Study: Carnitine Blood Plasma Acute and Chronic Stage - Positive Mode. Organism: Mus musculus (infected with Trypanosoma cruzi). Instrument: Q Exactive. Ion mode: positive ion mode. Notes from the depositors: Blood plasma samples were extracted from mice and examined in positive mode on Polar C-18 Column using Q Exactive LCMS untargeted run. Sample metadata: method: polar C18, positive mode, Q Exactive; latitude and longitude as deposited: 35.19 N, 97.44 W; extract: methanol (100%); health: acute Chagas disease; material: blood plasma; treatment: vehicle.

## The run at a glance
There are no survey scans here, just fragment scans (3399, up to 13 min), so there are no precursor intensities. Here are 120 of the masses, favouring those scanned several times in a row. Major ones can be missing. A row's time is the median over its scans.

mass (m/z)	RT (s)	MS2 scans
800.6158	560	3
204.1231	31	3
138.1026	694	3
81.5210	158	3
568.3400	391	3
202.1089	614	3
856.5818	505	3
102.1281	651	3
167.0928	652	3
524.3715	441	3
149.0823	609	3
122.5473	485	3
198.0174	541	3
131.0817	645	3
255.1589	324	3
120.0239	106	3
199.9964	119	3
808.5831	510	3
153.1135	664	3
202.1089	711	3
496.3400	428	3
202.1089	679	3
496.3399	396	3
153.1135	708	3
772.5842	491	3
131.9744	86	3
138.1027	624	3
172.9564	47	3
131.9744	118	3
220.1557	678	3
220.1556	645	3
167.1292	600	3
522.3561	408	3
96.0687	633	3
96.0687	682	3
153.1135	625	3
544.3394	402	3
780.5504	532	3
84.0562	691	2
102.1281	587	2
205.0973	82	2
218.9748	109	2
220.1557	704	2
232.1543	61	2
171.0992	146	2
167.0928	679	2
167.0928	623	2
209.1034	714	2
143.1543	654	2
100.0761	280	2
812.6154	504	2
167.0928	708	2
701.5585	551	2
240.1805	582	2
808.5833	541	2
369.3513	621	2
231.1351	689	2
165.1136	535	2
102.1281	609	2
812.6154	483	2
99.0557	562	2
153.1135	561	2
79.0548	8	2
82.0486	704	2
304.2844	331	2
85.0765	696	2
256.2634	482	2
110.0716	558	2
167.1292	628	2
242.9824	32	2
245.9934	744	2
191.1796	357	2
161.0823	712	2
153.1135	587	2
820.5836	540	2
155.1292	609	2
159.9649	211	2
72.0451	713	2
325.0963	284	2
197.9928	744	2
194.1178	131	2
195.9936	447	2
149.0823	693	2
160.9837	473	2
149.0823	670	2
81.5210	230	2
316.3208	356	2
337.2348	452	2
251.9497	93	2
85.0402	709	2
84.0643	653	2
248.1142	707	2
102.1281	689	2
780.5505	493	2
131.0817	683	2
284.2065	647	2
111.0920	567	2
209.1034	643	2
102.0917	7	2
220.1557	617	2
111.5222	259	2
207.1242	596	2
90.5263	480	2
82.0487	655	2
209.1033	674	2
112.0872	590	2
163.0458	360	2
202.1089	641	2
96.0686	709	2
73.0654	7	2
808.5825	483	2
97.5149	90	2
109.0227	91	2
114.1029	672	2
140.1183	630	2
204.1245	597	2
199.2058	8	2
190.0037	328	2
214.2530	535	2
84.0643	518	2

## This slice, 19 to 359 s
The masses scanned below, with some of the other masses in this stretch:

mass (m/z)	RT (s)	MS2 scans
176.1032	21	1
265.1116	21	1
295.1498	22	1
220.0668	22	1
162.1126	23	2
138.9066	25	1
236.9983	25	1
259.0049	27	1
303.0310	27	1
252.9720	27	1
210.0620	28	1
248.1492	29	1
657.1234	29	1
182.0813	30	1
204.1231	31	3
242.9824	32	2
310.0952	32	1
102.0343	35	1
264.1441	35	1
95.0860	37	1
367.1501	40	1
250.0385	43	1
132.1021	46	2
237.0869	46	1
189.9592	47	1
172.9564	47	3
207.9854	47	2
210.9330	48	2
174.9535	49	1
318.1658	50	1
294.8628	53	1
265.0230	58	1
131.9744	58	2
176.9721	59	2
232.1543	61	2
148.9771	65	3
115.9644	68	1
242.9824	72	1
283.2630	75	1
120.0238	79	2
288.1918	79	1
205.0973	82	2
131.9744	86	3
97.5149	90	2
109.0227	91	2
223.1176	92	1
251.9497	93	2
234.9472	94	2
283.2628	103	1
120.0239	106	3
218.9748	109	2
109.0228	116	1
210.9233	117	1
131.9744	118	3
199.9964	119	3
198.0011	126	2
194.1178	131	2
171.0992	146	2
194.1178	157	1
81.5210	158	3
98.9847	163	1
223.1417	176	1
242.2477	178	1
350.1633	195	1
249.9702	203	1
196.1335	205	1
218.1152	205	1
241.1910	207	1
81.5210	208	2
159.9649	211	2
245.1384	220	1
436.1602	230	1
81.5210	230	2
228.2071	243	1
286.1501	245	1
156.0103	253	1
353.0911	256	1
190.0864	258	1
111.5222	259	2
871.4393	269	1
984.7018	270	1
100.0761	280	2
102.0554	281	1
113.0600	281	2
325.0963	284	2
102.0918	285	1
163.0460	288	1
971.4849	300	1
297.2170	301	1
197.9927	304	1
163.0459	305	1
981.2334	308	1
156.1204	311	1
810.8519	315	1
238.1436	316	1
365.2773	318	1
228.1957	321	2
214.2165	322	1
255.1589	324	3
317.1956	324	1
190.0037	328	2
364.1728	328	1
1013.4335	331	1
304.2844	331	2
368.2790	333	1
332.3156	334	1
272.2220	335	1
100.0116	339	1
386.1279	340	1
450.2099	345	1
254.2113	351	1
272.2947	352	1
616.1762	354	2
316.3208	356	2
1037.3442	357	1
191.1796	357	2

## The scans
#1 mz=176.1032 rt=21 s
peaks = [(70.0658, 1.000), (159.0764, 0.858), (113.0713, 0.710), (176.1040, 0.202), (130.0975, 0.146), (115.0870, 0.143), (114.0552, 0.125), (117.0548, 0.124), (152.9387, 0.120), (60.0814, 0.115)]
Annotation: [M+H]+ of C6H13N3O3. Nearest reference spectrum Citrulline, N(CCCC(N)C(=O)O)C(N)=O; the fit is partial, so an isomer is as likely.
Peak formulas, by exact mass:
- 176.1040: precursor
- 159.0764: C6H11N2O3+ (loss of NH3)
- 115.0870: C5H11N2O+ (loss of CH3NO2)
- 114.0552: C5H8NO2+ (loss of CH6N2O)
- 113.0713: C5H9N2O+ (loss of CH5NO2)
- 70.0658: C4H8N+

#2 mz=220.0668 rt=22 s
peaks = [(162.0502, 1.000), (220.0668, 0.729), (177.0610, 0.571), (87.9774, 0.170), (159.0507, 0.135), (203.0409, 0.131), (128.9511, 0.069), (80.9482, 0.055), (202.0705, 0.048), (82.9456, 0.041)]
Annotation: Appears at about the same time as scan 1, and the two masses fit one molecule, C6H13N3O3, as [M+H]+ there and [M+2Na-H]+ here. Without that clue: Mass differences fit NH3 to 203.0409, HNCO to 177.0610.

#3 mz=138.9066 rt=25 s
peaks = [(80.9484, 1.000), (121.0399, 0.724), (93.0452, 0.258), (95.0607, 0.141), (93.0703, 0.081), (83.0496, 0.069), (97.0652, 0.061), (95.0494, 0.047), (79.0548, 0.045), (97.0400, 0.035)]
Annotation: Unassigned.

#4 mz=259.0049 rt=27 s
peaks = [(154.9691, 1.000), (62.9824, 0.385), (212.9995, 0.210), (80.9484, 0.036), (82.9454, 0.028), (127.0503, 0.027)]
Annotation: Reads as inorganic or metal-containing ion. Estimated probability 0.65.

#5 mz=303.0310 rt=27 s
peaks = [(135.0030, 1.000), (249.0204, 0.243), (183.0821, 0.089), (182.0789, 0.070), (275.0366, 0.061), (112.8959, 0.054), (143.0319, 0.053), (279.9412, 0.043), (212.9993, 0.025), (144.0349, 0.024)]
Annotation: Ranked ion formulas (unconfirmed): C10H12ClN4O3S+ 0.13.

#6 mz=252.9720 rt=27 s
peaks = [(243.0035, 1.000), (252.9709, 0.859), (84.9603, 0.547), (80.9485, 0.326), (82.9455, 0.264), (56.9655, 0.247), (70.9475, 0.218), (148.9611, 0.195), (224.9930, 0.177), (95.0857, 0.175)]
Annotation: Unassigned.

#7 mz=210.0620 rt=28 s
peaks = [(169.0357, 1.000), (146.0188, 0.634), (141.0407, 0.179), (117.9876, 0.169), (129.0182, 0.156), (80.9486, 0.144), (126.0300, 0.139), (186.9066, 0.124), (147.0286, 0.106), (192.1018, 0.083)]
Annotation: [M+CH3CN+H]+ of C5H4N4O3; best candidate, uncertain: Uric acid, O=c1[nH]c(=O)c2[nH]c(O)nc2[nH]1. This ion alone may not settle the call. Estimated probability 0.51.
Peak formulas, by exact mass:
- 169.0357: C5H5N4O3+ (loss of C2H3N)
- 141.0407: C4H5N4O2+ (loss of C3H3NO)
- 129.0182: C3H3N3O3+•
- 126.0300: C4H4N3O2+ (loss of C3H4N2O)

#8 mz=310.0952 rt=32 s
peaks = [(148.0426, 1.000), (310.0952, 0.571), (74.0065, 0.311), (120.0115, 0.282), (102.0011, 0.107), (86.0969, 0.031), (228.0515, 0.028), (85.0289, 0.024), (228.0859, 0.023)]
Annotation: Mass differences fit C6H10O5 to 148.0426. Ranked ion formulas (unconfirmed): C11H20NO7S+ 0.86. Top candidate: [M+H]+ of C11H19NO7S. If C11H20NO7S+: fragment formulas: 148.0426 C5H10NO2S+, 120.0115 C3H6NO2S+, 102.0011 C3H4NOS+, 74.0065 C2H4NS+.

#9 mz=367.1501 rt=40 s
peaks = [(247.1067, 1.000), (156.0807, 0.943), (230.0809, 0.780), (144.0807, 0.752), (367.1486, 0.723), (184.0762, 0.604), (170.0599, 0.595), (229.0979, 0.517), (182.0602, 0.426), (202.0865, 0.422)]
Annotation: Possibly a dimer of the ion at 184.0762. Ranked ion formulas (unconfirmed): C17H23N2O7+ 0.89. Top candidate: [M+H]+ of C17H22N2O7. If C17H23N2O7+: assigned ions: 230.0809 C13H12NO3+, 229.0979 C13H13N2O2+, 202.0865 C12H12NO2+, 184.0762 C12H10NO+, 182.0602 C12H8NO+, 170.0599 C11H8NO+, 156.0807 C11H10N+, 144.0807 C10H10N+.

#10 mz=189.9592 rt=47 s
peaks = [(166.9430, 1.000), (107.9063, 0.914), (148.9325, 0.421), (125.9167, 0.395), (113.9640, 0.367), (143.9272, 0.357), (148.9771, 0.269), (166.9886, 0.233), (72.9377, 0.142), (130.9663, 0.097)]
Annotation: Reads as inorganic or metal-containing ion. Estimated probability 0.80.

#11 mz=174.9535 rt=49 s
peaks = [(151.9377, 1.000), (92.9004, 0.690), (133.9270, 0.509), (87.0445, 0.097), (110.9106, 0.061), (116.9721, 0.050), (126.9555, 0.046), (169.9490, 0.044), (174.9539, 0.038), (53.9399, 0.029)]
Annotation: Reads as inorganic or metal-containing ion. Estimated probability 0.80.

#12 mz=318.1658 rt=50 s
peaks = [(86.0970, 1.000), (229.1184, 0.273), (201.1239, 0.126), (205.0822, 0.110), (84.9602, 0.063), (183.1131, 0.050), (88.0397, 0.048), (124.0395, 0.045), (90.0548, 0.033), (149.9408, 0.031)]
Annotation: Likely formula C13H23N3O6 ([M+H]+, ion C13H24N3O6+). Estimated probability 0.97.
Possible structures for C13H23N3O6 [M+H]+ (probability):
- 0.43 Ile-Asp-Ala, CCC(C)C(N)C(=O)NC(CC(=O)O)C(=O)NC(C)C(=O)O
- 0.09 Leu-Asp-Ala, CC(C)CC(N)C(=O)NC(CC(=O)O)C(=O)NC(C)C(=O)O
- 0.48 none of these
Peak formulas, by exact mass:
- 229.1184: C10H17N2O4+ (loss of C3H7NO2)
- 205.0822: C7H13N2O5+
- 201.1239: C9H17N2O3+
- 183.1131: C9H15N2O2+
- 124.0395: C6H6NO2+
- 88.0397: C3H6NO2+
- 86.0970: C5H12N+

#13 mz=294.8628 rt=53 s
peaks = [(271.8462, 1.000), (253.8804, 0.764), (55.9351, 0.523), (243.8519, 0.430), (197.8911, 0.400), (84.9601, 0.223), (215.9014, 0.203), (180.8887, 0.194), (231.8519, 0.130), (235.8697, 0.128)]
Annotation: Reads as inorganic or metal-containing ion. Estimated probability 0.80.

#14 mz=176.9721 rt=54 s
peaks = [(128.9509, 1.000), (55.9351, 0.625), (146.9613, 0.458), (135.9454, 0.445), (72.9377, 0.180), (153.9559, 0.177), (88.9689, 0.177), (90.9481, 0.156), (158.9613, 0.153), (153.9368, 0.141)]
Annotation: Reads as inorganic or metal-containing ion. Estimated probability 0.80.

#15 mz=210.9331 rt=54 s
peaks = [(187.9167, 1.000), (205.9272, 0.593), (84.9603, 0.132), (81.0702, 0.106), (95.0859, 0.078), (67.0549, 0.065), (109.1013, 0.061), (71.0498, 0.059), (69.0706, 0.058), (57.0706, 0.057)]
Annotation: Reads as iron adduct ion (FeC7H2NO2Na+). A better scan would help confirm this. Estimated probability 0.88.

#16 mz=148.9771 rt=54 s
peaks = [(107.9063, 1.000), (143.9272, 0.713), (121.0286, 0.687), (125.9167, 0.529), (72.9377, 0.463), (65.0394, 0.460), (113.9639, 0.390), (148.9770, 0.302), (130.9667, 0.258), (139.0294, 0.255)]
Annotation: Reads as inorganic or metal-containing ion. A better scan would help confirm this. Estimated probability 0.78.

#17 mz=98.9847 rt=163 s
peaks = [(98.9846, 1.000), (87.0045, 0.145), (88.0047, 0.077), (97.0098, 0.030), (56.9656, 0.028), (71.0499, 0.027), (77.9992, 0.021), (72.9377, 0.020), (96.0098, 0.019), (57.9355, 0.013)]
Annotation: No confident match or formula.

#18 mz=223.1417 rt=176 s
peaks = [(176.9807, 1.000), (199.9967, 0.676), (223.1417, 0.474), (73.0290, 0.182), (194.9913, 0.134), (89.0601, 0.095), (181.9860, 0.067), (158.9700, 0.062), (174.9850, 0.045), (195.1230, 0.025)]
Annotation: Fragments with one fitting formula: 89.0601 C4H9O2+, 73.0290 C3H5O2+.

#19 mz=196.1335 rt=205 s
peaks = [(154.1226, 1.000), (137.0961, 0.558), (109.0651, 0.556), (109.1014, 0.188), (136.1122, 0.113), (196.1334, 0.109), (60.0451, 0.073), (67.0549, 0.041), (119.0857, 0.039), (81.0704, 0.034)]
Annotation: Ion formula C11H18NO2+; adduct and structure open. Estimated probability 1.00.
Peak formulas, by exact mass:
- 196.1334: precursor
- 154.1226: C9H16NO+ (loss of C2H2O)
- 137.0961: C9H13O+ (loss of C2H5NO)
- 136.1122: C9H14N+ (loss of C2H4O2)
- 109.1014: C8H13+ (loss of C3H5NO2)
- 109.0651: C7H9O+ (loss of C4H9NO)
- 67.0549: C5H7+
- 60.0451: C2H6NO+

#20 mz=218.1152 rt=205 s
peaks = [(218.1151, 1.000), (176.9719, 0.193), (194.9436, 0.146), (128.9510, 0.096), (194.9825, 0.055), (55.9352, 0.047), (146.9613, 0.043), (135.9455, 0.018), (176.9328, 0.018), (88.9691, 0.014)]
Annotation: Ion formula C11H17NNaO2+; adduct and structure open. This ion alone may not settle the call.

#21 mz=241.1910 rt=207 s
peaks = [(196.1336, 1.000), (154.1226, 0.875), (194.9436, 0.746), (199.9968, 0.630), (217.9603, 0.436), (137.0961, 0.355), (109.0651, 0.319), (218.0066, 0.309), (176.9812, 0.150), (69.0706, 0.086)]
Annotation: Tentative composition C13H25N2O2+. Estimated probability 0.80.
Peak formulas, by exact mass:
- 196.1336: C11H18NO2+ (loss of C2H7N)
- 154.1226: C9H16NO+ (loss of C4H9NO)
- 137.0961: C9H13O+
- 109.0651: C7H9O+
- 69.0706: C5H9+

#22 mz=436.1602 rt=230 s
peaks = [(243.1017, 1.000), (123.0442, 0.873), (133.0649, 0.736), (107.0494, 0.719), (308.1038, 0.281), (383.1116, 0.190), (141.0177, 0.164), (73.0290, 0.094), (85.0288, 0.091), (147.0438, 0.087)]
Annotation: Likely formula C21H22O9 ([M+NH4]+, ion C21H26NO9+). Estimated probability 0.98. Class: Isoflavonoids.
Possible structures for C21H22O9 [M+NH4]+ (probability):
- 0.27 Equol 7-O-glucuronide, O=C(O)C1OC(Oc2ccc3c(c2)OCC(c2ccc(O)cc2)C3)C(O)C(O)C1O
- 0.09 Equol 4'-O-glucuronide, O=C(O)C1OC(Oc2ccc(C3COc4cc(O)ccc4C3)cc2)C(O)C(O)C1O
- 0.64 none of these
Peak formulas, by exact mass:
- 308.1038: C19H16O4+•
- 243.1017: C15H15O3+
- 147.0438: C9H7O2+
- 141.0177: C6H5O4+
- 133.0649: C9H9O+
- 123.0442: C7H7O2+
- 107.0494: C7H7O+
- 85.0288: C4H5O2+
- 73.0290: C3H5O2+

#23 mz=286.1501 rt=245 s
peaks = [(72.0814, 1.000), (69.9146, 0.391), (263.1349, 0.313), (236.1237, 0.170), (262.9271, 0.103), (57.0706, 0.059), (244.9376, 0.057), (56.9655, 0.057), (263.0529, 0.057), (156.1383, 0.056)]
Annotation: Fragments with one fitting formula: 72.0814 C4H10N+, 57.0706 C4H9+.

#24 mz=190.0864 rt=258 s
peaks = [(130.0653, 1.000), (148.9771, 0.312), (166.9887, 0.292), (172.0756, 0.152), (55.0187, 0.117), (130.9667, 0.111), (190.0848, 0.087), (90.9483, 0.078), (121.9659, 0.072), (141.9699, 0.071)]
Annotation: Likely formula C11H11NO2 ([M+H]+, ion C11H12NO2+). Estimated probability 0.98. Class: Indoles and derivatives.
Possible structures for C11H11NO2 [M+H]+ (probability):
- 0.46 Indole-3-propionic acid, O=C(O)CCc1c[nH]c2ccccc12
- 0.54 none of these
Peak formulas, by exact mass:
- 190.0848: precursor
- 172.0756: C11H10NO+ (loss of H2O)
- 130.0653: C9H8N+ (loss of C2H4O2)
- 55.0187: C3H3O+

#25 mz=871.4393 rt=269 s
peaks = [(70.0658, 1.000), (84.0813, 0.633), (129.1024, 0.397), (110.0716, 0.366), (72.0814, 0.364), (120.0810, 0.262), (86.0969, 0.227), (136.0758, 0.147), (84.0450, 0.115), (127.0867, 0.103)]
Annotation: Fragments with one fitting formula: 120.0810 C8H10N+, 110.0716 C5H8N3+, 86.0969 C5H12N+, 84.0813 C5H10N+, 84.0450 C4H6NO+, 72.0814 C4H10N+, 70.0658 C4H8N+.

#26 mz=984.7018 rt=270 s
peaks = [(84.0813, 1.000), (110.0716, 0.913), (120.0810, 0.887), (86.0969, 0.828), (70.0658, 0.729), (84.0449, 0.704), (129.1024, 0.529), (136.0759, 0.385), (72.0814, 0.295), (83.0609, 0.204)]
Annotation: Fragments with one fitting formula: 120.0810 C8H10N+, 110.0716 C5H8N3+, 86.0969 C5H12N+, 84.0813 C5H10N+, 84.0449 C4H6NO+, 83.0609 C4H7N2+, 72.0814 C4H10N+, 70.0658 C4H8N+.

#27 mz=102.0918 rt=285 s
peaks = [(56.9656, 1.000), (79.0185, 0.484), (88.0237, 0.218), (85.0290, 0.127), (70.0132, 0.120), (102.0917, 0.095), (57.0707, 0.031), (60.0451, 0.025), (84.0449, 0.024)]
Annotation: Tentative composition C5H12NO+. May be an in-source fragment. Much of the strong signal is not assigned to this ion.

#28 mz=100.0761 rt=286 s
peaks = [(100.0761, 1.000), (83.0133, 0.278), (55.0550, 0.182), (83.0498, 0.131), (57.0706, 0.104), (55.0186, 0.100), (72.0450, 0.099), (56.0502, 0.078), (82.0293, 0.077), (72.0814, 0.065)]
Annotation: Likely formula C5H9NO ([M+H]+, ion C5H10NO+). Estimated probability 0.71.
Peak formulas, by exact mass:
- 100.0761: precursor
- 83.0498: C5H7O+ (loss of NH3)
- 72.0814: C4H10N+ (loss of CO)
- 72.0450: C3H6NO+ (loss of C2H4)
- 57.0706: C4H9+ (loss of HNCO)
- 56.0502: C3H6N+ (loss of C2H4O)
- 55.0550: C4H7+ (loss of CH3NO)
- 55.0186: C3H3O+ (loss of C2H7N)

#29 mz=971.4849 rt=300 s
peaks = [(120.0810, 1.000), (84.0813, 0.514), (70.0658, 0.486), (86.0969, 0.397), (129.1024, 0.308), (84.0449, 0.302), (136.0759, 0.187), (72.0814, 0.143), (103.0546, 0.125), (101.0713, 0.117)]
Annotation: Fragments with one fitting formula: 120.0810 C8H10N+, 103.0546 C8H7+, 101.0713 C4H9N2O+, 86.0969 C5H12N+, 84.0813 C5H10N+, 84.0449 C4H6NO+, 72.0814 C4H10N+, 70.0658 C4H8N+.

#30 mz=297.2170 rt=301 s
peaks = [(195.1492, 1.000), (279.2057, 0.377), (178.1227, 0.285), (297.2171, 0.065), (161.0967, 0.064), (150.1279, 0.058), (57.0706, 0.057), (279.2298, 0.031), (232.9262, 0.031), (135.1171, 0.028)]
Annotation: Ion formula C16H29N2O3+; adduct and structure open. Estimated probability 0.97.
Peak formulas, by exact mass:
- 297.2171: precursor
- 195.1492: C11H19N2O+
- 178.1227: C11H16NO+
- 161.0967: C11H13O+
- 150.1279: C10H16N+
- 57.0706: C4H9+

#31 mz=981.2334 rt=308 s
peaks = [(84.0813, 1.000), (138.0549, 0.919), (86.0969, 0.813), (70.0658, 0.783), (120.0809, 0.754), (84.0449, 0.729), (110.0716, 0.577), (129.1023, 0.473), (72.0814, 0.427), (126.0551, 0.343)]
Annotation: Fragments with one fitting formula: 120.0809 C8H10N+, 110.0716 C5H8N3+, 86.0969 C5H12N+, 84.0813 C5H10N+, 84.0449 C4H6NO+, 72.0814 C4H10N+, 70.0658 C4H8N+.

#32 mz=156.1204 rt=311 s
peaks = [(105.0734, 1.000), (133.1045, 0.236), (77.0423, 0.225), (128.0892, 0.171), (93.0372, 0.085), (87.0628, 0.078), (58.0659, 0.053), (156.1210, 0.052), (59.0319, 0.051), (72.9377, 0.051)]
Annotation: Mass differences fit C2H4 to 128.0892.

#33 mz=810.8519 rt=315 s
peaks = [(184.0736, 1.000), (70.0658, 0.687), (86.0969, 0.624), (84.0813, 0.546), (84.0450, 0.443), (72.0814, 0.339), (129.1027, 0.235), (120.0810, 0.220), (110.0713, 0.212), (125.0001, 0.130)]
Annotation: Fragments with one fitting formula: 129.1027 C6H13N2O+, 120.0810 C8H10N+, 110.0713 C5H8N3+, 86.0969 C5H12N+, 84.0813 C5H10N+, 84.0450 C4H6NO+, 72.0814 C4H10N+, 70.0658 C4H8N+.

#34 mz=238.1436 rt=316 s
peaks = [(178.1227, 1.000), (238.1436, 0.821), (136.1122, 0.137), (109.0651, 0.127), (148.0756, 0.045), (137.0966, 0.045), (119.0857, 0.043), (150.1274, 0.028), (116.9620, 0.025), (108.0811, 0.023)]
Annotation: Likely formula C13H19NO3 ([M+H]+, ion C13H20NO3+). Estimated probability 0.88.
Peak formulas, by exact mass:
- 238.1436: precursor
- 178.1227: C11H16NO+ (loss of C2H4O2)
- 148.0756: C9H10NO+ (loss of C4H10O2)
- 137.0966: C9H13O+
- 136.1122: C9H14N+
- 119.0857: C9H11+
- 109.0651: C7H9O+

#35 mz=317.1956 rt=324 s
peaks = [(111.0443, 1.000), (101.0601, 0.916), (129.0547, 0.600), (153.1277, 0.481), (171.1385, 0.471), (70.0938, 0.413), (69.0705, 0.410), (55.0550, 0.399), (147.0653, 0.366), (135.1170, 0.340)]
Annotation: Likely formula C16H28O6 ([M+H]+, ion C16H29O6+). Estimated probability 0.93.
Peak formulas, by exact mass:
- 171.1385: C10H19O2+
- 153.1277: C10H17O+
- 147.0653: C6H11O4+
- 135.1170: C10H15+
- 129.0547: C6H9O3+
- 111.0443: C6H7O2+
- 101.0601: C5H9O2+
- 69.0705: C5H9+
- 55.0550: C4H7+

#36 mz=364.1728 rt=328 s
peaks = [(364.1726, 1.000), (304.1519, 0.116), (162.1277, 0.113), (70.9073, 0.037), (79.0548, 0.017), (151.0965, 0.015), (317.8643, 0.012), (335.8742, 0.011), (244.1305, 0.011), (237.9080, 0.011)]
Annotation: Tentative composition C17H27NNaO6+. Estimated probability 0.74.
Peak formulas, by exact mass:
- 364.1726: precursor
- 304.1519: C15H23NNaO4+ (loss of C2H4O2)
- 244.1305: C13H19NNaO2+
- 162.1277: C11H16N+
- 151.0965: C6H15O4+
- 79.0548: C6H7+

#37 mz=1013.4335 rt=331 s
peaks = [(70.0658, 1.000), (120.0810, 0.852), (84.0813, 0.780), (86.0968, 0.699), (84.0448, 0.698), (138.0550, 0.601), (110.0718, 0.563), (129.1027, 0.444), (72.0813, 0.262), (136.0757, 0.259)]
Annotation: Fragments with one fitting formula: 129.1027 C6H13N2O+, 120.0810 C8H10N+, 86.0968 C5H12N+, 84.0813 C5H10N+, 84.0448 C4H6NO+, 72.0813 C4H10N+, 70.0658 C4H8N+.

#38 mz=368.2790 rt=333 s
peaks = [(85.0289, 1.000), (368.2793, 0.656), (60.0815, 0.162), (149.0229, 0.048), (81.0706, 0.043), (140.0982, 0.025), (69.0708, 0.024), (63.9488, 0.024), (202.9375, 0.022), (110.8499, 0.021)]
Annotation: Ion formula C21H38NO4+; adduct and structure open. Estimated probability 0.99. Class: Fatty Acyls.
Peak formulas, by exact mass:
- 368.2793: precursor
- 149.0229: C8H5O3+
- 85.0289: C4H5O2+
- 81.0706: C6H9+
- 60.0815: C3H10N+

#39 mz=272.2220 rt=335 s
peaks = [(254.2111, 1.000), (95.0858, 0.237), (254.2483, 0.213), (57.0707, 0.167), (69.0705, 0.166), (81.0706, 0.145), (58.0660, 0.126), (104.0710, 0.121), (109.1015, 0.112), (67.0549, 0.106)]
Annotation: Likely formula C15H29NO3 ([M+H]+, ion C15H30NO3+). Estimated probability 0.72.
Possible structures for C15H29NO3 [M+H]+ (probability):
- 0.11 15-amino-15-oxopentadecanoic acid, NC(=O)CCCCCCCCCCCCCC(=O)O (in silico)
- 0.06 N-Dodecanoyl-N-methylglycine, CCCCCCCCCCCC(=O)N(C)CC(=O)O
- 0.83 none of these
Peak formulas, by exact mass:
- 254.2111: C15H28NO2+ (loss of H2O)
- 109.1015: C8H13+
- 104.0710: C4H10NO2+
- 95.0858: C7H11+
- 81.0706: C6H9+
- 69.0705: C5H9+
- 67.0549: C5H7+
- 58.0660: C3H8N+
- 57.0707: C4H9+

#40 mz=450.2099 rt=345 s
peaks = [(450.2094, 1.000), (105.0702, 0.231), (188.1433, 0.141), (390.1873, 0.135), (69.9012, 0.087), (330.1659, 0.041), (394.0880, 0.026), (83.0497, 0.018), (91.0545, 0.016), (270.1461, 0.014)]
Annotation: Fragments with one fitting formula: 105.0702 C8H9+, 91.0545 C7H7+, 83.0497 C5H7O+.

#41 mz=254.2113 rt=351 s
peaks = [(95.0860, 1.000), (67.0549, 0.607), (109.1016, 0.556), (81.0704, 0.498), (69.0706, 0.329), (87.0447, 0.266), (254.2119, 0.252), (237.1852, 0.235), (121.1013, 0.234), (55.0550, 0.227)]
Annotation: Ion formula C15H28NO2+; adduct and structure open. Estimated probability 1.00.
Peak formulas, by exact mass:
- 254.2119: precursor
- 237.1852: C15H25O2+ (loss of NH3)
- 121.1013: C9H13+
- 109.1016: C8H13+
- 95.0860: C7H11+
- 87.0447: C4H7O2+
- 81.0704: C6H9+
- 69.0706: C5H9+
- 67.0549: C5H7+
- 55.0550: C4H7+

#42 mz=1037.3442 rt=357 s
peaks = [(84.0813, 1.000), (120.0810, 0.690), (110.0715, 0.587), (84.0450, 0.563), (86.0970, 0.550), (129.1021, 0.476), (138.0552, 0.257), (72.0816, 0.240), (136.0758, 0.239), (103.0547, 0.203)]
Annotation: Fragments with one fitting formula: 120.0810 C8H10N+, 110.0715 C5H8N3+, 103.0547 C8H7+, 86.0970 C5H12N+, 84.0813 C5H10N+, 84.0450 C4H6NO+, 72.0816 C4H10N+.

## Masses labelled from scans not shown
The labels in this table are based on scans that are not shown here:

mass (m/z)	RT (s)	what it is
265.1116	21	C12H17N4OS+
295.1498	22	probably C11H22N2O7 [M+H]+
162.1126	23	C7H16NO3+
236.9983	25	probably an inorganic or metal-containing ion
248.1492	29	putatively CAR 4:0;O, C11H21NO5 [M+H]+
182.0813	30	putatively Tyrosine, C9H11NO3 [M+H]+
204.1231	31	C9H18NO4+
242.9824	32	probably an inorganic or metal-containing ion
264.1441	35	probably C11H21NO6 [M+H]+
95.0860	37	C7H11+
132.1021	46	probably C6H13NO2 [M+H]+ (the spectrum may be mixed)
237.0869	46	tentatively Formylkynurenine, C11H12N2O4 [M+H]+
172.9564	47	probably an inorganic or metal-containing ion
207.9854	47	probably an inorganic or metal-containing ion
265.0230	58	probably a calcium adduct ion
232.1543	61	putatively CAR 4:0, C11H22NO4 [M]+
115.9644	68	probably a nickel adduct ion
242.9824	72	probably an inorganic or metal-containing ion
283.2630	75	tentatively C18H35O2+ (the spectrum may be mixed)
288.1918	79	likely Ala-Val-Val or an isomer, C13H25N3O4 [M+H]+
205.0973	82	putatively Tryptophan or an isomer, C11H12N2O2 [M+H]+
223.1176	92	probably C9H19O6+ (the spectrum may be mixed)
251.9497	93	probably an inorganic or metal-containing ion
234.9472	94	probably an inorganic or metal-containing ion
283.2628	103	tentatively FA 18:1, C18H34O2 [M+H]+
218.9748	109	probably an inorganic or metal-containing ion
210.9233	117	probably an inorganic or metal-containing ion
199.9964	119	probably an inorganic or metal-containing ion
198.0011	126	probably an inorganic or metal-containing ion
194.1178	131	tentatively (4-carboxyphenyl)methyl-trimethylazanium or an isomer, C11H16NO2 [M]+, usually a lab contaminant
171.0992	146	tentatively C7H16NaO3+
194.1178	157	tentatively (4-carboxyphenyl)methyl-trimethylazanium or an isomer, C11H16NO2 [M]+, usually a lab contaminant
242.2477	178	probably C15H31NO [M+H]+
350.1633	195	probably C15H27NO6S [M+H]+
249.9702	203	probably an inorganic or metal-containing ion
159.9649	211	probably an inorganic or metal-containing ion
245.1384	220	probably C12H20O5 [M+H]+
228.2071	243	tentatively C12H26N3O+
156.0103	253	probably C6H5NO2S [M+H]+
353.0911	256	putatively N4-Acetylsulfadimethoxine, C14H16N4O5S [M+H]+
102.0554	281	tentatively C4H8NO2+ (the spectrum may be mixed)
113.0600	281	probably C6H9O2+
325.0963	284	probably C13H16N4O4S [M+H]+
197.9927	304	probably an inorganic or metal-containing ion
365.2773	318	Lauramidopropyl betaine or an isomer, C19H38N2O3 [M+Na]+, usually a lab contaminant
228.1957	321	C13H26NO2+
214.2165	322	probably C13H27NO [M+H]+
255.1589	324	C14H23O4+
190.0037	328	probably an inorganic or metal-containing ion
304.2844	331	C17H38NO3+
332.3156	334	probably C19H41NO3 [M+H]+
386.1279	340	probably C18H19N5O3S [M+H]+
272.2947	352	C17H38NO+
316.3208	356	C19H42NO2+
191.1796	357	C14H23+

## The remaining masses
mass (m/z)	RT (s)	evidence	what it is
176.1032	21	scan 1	tentatively Citrulline or an isomer, C6H13N3O3 [M+H]+
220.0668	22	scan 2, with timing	probably [M+2Na-H]+ of the molecule that gives 176.1032 (tentatively Citrulline or an isomer)
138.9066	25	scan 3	no label
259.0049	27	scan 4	probably an inorganic or metal-containing ion
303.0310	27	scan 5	no label
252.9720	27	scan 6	no label
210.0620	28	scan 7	tentatively Uric acid, C5H4N4O3 [M+CH3CN+H]+
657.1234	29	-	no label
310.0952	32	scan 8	no label
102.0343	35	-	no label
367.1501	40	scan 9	no label
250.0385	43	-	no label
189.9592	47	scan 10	probably an inorganic or metal-containing ion
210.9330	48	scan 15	probably an iron adduct ion
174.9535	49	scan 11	probably an inorganic or metal-containing ion
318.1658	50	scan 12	probably C13H23N3O6 [M+H]+
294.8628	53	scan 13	probably an inorganic or metal-containing ion
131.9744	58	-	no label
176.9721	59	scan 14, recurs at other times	probably an inorganic or metal-containing ion (perhaps background, or a peak's tail)
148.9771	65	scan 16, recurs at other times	probably an inorganic or metal-containing ion (perhaps background, or a peak's tail)
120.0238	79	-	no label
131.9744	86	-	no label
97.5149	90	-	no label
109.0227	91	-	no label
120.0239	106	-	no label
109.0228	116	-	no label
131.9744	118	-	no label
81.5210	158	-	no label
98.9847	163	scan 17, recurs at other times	no label (perhaps background, or a peak's tail)
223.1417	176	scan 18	no label
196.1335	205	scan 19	C11H18NO2+
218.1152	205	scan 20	probably C11H17NNaO2+
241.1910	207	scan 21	tentatively C13H25N2O2+
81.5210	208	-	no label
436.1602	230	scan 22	probably C21H22O9 [M+NH4]+
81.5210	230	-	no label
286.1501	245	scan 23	no label
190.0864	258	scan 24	probably C11H11NO2 [M+H]+
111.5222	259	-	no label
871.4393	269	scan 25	no label
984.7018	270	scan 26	no label
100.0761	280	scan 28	probably C5H9NO [M+H]+
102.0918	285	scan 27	tentatively C5H12NO+ (the spectrum may be mixed)
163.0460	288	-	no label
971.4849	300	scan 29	no label
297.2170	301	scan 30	C16H29N2O3+
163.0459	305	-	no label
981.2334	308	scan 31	no label
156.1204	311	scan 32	no label
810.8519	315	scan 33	no label
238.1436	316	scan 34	probably C13H19NO3 [M+H]+
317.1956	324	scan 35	probably C16H28O6 [M+H]+
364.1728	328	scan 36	tentatively C17H27NNaO6+
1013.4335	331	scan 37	no label
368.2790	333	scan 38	C21H38NO4+
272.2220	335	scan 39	probably C15H29NO3 [M+H]+
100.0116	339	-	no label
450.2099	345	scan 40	no label
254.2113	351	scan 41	C15H28NO2+
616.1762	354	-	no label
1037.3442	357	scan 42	no label

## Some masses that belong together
- At 21 s, 2 masses probably come from one molecule, tentatively Citrulline or an isomer (C6H13N3O3): 176.1032 [M+H]+ and 220.0668 [M+2Na-H]+.